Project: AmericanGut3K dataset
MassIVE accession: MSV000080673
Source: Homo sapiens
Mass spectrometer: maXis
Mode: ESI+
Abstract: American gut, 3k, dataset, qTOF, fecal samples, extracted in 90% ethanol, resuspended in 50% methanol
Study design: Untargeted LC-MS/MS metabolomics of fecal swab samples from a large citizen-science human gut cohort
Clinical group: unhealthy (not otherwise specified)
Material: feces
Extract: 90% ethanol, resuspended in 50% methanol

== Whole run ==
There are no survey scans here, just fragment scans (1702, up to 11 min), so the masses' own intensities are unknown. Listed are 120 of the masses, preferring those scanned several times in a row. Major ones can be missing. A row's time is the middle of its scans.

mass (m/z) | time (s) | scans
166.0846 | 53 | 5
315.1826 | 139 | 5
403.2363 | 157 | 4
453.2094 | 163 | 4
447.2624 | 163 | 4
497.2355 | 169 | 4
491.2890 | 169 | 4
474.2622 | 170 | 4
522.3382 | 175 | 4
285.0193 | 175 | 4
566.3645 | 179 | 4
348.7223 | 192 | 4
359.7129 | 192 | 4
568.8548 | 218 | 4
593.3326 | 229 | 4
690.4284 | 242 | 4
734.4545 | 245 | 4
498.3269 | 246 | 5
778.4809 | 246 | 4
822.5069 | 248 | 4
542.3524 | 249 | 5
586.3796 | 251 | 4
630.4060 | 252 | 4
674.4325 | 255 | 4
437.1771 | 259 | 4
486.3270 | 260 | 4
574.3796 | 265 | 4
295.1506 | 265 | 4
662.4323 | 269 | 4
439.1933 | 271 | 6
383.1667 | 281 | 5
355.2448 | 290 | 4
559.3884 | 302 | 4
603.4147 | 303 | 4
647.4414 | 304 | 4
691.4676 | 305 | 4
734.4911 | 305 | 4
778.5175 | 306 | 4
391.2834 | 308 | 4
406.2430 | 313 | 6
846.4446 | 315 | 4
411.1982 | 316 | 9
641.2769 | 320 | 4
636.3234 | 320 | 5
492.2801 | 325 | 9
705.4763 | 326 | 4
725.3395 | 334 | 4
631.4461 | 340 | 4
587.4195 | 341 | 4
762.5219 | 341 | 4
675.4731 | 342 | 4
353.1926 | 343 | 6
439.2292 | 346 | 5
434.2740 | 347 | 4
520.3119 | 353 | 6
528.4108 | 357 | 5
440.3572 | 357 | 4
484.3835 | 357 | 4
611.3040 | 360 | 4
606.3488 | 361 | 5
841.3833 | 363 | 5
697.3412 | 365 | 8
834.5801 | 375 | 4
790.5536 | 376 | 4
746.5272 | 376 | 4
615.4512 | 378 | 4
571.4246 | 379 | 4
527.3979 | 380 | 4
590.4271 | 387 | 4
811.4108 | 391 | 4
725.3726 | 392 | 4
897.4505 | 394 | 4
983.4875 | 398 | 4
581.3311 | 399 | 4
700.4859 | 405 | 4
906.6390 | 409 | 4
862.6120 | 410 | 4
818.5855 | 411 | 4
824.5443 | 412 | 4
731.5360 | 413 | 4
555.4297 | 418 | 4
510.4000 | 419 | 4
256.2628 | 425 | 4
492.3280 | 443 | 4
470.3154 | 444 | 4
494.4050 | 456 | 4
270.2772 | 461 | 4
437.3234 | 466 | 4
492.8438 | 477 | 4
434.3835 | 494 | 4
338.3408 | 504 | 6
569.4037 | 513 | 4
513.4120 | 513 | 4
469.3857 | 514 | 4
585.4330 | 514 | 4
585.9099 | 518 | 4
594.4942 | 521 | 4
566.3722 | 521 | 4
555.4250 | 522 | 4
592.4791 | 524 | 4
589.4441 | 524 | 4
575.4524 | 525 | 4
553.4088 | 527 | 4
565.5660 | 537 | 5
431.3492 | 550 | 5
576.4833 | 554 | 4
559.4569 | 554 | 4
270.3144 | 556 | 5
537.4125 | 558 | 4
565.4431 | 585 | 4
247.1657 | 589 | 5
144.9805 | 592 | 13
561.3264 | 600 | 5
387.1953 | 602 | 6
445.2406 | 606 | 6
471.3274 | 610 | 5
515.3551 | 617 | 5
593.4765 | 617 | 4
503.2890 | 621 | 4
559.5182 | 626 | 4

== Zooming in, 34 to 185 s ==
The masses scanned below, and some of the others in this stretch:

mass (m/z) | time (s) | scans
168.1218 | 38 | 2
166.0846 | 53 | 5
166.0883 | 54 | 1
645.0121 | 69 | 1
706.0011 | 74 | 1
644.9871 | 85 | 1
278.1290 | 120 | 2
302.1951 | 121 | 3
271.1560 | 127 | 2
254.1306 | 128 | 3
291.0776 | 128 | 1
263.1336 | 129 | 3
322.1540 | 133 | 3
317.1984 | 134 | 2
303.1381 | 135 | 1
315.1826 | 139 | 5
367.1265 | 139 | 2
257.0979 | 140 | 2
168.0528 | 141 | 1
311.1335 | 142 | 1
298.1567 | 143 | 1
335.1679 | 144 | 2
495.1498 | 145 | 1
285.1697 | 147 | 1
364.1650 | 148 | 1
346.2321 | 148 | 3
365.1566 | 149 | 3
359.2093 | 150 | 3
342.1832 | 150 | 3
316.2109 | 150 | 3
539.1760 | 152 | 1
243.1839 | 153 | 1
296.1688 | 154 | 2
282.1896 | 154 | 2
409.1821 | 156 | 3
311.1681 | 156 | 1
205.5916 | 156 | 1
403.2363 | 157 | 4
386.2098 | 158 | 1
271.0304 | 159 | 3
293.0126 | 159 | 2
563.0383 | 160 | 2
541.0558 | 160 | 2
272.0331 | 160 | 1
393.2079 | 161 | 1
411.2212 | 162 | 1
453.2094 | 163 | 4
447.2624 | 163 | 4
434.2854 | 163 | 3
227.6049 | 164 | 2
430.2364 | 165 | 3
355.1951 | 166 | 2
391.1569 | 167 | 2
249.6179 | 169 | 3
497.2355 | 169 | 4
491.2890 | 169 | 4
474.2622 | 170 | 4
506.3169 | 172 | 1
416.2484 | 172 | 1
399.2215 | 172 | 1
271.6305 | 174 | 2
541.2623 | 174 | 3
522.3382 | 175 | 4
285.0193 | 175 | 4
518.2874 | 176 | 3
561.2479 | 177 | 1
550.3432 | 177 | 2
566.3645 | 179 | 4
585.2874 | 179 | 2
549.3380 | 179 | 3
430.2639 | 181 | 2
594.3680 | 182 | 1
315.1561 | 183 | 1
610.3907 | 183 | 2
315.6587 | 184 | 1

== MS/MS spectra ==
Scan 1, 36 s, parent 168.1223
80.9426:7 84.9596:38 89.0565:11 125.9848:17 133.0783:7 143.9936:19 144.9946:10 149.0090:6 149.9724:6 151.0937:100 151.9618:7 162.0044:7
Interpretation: The ion is C6H18NO4+. A better scan would help confirm this.

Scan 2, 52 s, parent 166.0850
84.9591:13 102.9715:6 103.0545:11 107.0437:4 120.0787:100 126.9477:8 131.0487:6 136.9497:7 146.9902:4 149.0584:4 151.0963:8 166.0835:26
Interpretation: Losses from the precursor: CH2O2 to 120.0787. Fragments with one fitting formula: 103.0545 C8H7+.

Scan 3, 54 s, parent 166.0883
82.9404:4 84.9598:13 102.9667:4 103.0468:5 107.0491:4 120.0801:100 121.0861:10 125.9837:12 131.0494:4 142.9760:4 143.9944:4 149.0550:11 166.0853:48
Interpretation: The ion is C9H12NO2+. Estimated probability 0.90.
Ranked candidates: Cinnamic acid, O=C(O)C=Cc1ccccc1 as [M+NH4]+ 0.23; Phenylalanine, NC(Cc1ccccc1)C(=O)O as [M+H]+ 0.04; other 0.73
Peak assignments: m/z 107.0491 C7H7O+ (loss of C2H5NO); m/z 120.0801 C8H10N+ (loss of CH2O2); m/z 131.0494 C9H7O+ (loss of H2O + NH3); m/z 166.0853 precursor

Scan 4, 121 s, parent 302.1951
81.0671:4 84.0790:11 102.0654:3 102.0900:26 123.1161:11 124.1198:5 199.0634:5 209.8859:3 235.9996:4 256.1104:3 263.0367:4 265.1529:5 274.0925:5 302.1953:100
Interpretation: The ion is C15H28NO5+. A better scan would help confirm this.

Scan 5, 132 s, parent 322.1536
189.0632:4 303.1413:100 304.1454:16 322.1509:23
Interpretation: Best ion formula, uncertain: C19H20N3O2+. A better scan would help confirm this.

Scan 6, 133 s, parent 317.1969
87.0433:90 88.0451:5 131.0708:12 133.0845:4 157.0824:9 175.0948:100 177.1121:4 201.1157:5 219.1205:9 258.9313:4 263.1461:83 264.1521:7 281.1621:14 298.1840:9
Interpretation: Fragments with one fitting formula: 131.0708 C6H11O3+, 87.0433 C4H7O2+.

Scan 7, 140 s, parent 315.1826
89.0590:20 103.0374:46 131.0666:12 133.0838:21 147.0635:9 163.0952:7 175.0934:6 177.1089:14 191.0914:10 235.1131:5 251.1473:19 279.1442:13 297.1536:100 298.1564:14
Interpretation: Likely magnesium adduct ion: MgC15H31O3S+. Estimated probability 0.50.

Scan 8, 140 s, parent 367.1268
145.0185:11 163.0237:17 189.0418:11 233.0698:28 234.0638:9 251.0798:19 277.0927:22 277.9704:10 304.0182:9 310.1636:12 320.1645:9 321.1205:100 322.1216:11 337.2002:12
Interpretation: Best ion formula, uncertain: C20H19N2O5+. A better scan would help confirm this.

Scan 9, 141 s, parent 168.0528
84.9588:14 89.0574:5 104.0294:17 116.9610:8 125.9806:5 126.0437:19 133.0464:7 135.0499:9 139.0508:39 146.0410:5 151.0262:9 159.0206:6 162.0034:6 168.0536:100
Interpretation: Losses from the precursor: NH3 to 151.0262.

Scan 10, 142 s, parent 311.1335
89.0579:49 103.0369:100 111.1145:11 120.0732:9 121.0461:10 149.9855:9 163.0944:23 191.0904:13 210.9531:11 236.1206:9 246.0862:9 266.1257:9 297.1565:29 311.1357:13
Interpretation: Best ion formula, uncertain: C12H23O9+. Some main peaks are unassigned, so the spectrum may be mixed.

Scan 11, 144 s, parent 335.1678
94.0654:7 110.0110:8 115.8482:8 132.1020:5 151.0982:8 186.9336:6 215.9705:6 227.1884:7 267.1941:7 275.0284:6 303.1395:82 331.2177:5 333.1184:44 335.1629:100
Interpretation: Fragments with one fitting formula: 132.1020 C6H14NO2+, 94.0654 C6H8N+.

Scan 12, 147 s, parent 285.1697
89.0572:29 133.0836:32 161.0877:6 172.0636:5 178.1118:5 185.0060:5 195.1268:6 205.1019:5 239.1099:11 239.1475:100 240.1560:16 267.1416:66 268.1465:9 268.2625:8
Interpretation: Best ion formula, uncertain: C15H25O5+. This spectrum alone may not be enough to confirm it. Some main peaks are unassigned, so the spectrum may be mixed.

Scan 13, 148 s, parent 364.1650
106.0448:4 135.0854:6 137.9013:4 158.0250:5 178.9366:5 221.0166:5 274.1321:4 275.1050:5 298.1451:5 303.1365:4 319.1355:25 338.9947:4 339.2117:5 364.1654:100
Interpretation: Best ion formula, uncertain: C21H22N3O3+. A better scan would help confirm this.

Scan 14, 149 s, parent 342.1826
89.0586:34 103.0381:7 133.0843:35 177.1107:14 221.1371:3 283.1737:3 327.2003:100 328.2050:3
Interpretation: Likely magnesium adduct ion: MgC18H28N3S+. Estimated probability 0.64.

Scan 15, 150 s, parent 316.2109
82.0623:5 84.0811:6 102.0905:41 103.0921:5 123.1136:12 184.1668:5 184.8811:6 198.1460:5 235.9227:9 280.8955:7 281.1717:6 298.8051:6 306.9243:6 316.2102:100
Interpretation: The ion is C16H30NO5+. A better scan would help confirm this.

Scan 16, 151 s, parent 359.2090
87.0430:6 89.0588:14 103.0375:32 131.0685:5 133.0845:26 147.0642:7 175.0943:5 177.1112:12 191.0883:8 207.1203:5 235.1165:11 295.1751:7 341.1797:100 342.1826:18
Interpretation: Likely magnesium adduct ion: MgC17H35O4S+. Estimated probability 0.81.

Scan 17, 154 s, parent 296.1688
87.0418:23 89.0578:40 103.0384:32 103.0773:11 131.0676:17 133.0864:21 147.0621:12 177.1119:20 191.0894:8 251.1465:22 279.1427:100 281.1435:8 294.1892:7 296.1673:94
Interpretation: Losses from the precursor: NH3 to 279.1427, CH3NO to 251.1465. Fragments with one fitting formula: 103.0384 C4H7O3+.

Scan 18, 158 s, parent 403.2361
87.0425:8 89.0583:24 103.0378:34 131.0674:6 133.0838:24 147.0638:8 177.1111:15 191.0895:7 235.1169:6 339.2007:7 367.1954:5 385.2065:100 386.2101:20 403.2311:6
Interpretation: Likely magnesium adduct ion: MgC14H36N4O6Na+. Estimated probability 0.73.

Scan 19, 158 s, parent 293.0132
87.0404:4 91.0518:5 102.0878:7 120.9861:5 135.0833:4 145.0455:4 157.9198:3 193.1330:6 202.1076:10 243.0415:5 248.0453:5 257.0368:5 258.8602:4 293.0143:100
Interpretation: The ion is C9H10N4NaO2S2+. This ion alone may not settle the call.

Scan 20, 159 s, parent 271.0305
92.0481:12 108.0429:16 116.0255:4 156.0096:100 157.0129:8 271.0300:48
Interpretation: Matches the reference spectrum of sulfamethizole. Formula C9H10N4O2S2, ion [M+H]+, structure N(c1nnc(C)s1)S(=O)(=O)c1ccc(N)cc1.
Peak assignments: m/z 108.0429 C4H4N4+•; m/z 156.0096 C4H4N4OS+•; m/z 271.0300 precursor

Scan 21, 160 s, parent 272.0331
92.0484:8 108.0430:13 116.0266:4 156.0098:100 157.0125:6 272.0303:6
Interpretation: Tentatively sulfamethizole, Cc1nnc(NS(=O)(=O)c2ccc(N)cc2)s1 (C9H10N4O2S2, [M+H]+). What was isolated is the M+1 isotope of that ion. Estimated probability 0.50.

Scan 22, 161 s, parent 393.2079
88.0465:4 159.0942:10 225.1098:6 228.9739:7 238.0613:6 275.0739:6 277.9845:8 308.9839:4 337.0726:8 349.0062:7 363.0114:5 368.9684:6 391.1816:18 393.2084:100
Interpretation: Best ion formula, uncertain: C16H34NaO9+. This ion alone may not settle the call.

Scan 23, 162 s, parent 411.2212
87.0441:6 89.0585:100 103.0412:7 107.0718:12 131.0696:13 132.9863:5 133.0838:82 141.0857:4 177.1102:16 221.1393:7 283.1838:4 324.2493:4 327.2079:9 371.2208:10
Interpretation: Best ion formula, uncertain: C18H35O10+. A better scan would help confirm this.

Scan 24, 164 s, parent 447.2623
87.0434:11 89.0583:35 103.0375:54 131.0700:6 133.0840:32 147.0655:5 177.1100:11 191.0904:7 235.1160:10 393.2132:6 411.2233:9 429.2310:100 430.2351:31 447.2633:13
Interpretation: Tentative formulas, best first: C20H39N4O5S+ 0.28. Fragments with one fitting formula: 87.0434 C4H7O2+.

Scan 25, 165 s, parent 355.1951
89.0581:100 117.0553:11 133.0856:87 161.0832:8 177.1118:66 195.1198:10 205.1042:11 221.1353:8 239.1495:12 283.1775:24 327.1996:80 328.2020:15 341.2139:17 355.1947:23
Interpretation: Best ion formula, uncertain: C15H31O9+. A better scan would help confirm this. Estimated probability 0.71.
Ranked candidates for C15H30O9 [M+H]+: O=C(O)CCOCCOCCOCCOCCOCCOCCO 0.24; COC(=O)COCCOCCOCCOCCOCCOCCO 0.07; other 0.69
Peak assignments: m/z 117.0553 C5H9O3+; m/z 239.1495 C10H23O6+; m/z 327.1996 C14H31O8+ (loss of CO); m/z 355.1947 precursor

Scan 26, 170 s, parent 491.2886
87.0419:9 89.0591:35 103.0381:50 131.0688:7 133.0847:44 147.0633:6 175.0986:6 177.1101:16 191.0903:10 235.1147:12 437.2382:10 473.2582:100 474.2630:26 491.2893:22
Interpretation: Best ion formula, uncertain: C28H44O5P+. This spectrum alone may not be enough to confirm it.

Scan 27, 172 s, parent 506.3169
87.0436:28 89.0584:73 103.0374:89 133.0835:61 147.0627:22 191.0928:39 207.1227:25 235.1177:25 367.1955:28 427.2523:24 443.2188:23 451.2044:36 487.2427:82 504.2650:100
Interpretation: Best ion formula, uncertain: C21H48NO12+. A better scan would help confirm this. Some main peaks are unassigned, so the spectrum may be mixed.

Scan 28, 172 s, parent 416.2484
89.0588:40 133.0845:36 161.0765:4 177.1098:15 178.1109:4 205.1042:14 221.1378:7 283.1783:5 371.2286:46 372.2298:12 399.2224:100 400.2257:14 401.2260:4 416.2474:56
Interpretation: Best ion formula, uncertain: C17H38NO10+. This ion alone may not settle the call. Estimated probability 0.84.
Peak assignments: m/z 89.0588 C4H9O2+; m/z 221.1378 C10H21O5+; m/z 371.2286 C16H35O9+ (loss of CH3NO); m/z 399.2224 C17H35O10+ (loss of NH3); m/z 416.2474 precursor

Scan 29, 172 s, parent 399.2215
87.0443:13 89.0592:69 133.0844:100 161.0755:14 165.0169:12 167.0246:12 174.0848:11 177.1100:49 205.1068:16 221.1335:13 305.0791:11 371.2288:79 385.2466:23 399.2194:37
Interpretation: Best ion formula, uncertain: C17H35O10+.

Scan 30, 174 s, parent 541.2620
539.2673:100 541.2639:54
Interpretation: Best ion formula, uncertain: C22H46KO12+. A better scan would help confirm this. Some main peaks are unassigned, so the spectrum may be mixed.

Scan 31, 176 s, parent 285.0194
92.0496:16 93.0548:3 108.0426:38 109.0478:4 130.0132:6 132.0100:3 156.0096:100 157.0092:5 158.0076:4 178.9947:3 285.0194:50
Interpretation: [M+H]+ of C10H9ClN4O2S; probably Sulfachloropyridazine, Nc1ccc(S(=O)(=O)Nc2ccc(Cl)nn2)cc1 or a near isomer. A better scan would help confirm this. Estimated probability 0.76.
Peak assignments: m/z 92.0496 C6H6N+; m/z 108.0426 C4H4N4+•; m/z 156.0096 C4H4N4OS+•; m/z 285.0194 precursor

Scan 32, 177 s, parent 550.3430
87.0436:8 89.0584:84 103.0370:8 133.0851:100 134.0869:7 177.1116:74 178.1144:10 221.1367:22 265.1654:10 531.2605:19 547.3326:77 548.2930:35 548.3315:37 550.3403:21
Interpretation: C23H52NO13+; most likely C23H48O13 as [M+NH4]+. No structure assigned.

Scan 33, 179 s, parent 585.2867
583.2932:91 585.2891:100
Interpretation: Best ion formula, uncertain: C24H50KO13+. A better scan would help confirm this.

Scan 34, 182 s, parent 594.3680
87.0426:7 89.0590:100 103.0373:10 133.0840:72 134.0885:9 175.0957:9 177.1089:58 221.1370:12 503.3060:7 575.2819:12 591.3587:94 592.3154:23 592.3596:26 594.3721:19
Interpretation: Best ion formula, uncertain: C25H56NO14+. A better scan would help confirm this. Some main peaks are unassigned, so the spectrum may be mixed.

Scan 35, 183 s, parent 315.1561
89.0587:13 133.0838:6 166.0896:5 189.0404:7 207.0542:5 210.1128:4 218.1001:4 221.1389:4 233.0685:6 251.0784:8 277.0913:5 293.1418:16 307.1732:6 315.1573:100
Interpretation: Fragments with one fitting formula: 89.0587 C4H9O2+.

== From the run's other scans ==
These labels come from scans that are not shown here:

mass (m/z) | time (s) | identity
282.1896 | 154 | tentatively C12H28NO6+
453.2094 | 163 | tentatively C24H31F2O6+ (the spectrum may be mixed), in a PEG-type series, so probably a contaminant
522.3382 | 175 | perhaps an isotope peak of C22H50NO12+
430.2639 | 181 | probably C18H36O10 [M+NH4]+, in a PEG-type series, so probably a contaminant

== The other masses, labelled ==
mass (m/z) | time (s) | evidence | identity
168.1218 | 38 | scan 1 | probably C6H18NO4+
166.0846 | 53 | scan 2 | unlabelled
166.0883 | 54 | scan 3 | C9H12NO2+
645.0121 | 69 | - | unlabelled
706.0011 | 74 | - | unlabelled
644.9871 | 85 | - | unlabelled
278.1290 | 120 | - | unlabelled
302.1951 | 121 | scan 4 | probably C15H28NO5+
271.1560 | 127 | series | likely a PEG-type polymer or detergent, one of a series with steps of C2H4O
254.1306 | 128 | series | likely a PEG-type polymer or detergent, one of a series with steps of C2H4O
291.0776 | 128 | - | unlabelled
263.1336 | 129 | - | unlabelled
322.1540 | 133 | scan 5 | tentatively C19H20N3O2+
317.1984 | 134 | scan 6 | unlabelled
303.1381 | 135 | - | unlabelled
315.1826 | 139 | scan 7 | probably a magnesium adduct ion, in a PEG-type series, so probably a contaminant
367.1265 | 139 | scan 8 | tentatively C20H19N2O5+
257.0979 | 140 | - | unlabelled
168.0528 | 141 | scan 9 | unlabelled
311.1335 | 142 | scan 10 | tentatively C12H23O9+ (the spectrum may be mixed)
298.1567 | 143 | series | likely a PEG-type polymer or detergent, one of a series with steps of C2H4O
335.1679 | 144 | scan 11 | unlabelled
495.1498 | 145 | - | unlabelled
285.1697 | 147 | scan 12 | tentatively C15H25O5+ (the spectrum may be mixed)
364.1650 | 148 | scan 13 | tentatively C21H22N3O3+
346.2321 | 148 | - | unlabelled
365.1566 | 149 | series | likely a PEG-type polymer or detergent, one of a series with steps of C2H4O
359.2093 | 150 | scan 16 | probably a magnesium adduct ion, in a PEG-type series, so probably a contaminant
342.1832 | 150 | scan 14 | probably a magnesium adduct ion, in a PEG-type series, so probably a contaminant
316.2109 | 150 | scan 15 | probably C16H30NO5+
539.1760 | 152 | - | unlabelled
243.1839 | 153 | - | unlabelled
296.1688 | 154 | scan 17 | unlabelled
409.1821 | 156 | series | likely a PEG-type polymer or detergent, one of a series with steps of C2H4O
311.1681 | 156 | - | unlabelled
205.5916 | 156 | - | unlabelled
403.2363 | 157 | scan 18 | probably a magnesium adduct ion, in a PEG-type series, so probably a contaminant
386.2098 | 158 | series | likely a PEG-type polymer or detergent, one of a series with steps of C2H4O
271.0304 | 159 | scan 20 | putatively sulfamethizole, C9H10N4O2S2 [M+H]+, often an added standard
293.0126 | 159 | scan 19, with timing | probably [M+Na]+ of the molecule that gives 271.0304 (putatively sulfamethizole), often an added standard
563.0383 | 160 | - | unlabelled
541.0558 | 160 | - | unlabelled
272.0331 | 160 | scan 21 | perhaps an isotope peak of C9H11N4O2S2+
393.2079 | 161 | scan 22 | tentatively C16H34NaO9+
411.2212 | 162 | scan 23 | tentatively C18H35O10+
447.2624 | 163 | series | likely a PEG-type polymer or detergent, one of a series with steps of C2H4O
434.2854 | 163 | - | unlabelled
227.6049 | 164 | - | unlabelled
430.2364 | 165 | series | likely a PEG-type polymer or detergent, one of a series with steps of C2H4O
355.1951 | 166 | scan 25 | tentatively C15H31O9+
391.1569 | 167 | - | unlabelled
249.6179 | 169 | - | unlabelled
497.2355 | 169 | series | likely a PEG-type polymer or detergent, one of a series with steps of C2H4O
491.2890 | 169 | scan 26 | tentatively C28H44O5P+, in a PEG-type series, so probably a contaminant
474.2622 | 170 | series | likely a PEG-type polymer or detergent, one of a series with steps of C2H4O
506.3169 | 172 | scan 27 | tentatively C21H48NO12+ (the spectrum may be mixed)
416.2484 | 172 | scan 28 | tentatively C17H38NO10+
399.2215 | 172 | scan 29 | tentatively C17H35O10+
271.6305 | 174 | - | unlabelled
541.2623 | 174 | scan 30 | tentatively C22H46KO12+ (the spectrum may be mixed), in a PEG-type series, so probably a contaminant
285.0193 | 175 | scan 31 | likely Sulfachloropyridazine or an isomer, C10H9ClN4O2S [M+H]+, often an added standard
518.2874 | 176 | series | likely a PEG-type polymer or detergent, one of a series with steps of C2H4O
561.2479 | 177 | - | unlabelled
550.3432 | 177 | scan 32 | probably C23H48O13 [M+NH4]+
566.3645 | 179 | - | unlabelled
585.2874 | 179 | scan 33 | tentatively C24H50KO13+, in a PEG-type series, so probably a contaminant
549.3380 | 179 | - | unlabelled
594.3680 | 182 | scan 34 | tentatively C25H56NO14+ (the spectrum may be mixed)
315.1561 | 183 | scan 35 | unlabelled
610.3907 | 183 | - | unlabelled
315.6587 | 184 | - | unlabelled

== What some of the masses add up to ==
- At 159 s, 2 masses probably come from one molecule, putatively sulfamethizole (C9H10N4O2S2), often an added standard: 271.0304 [M+H]+ and 293.0126 [M+Na]+.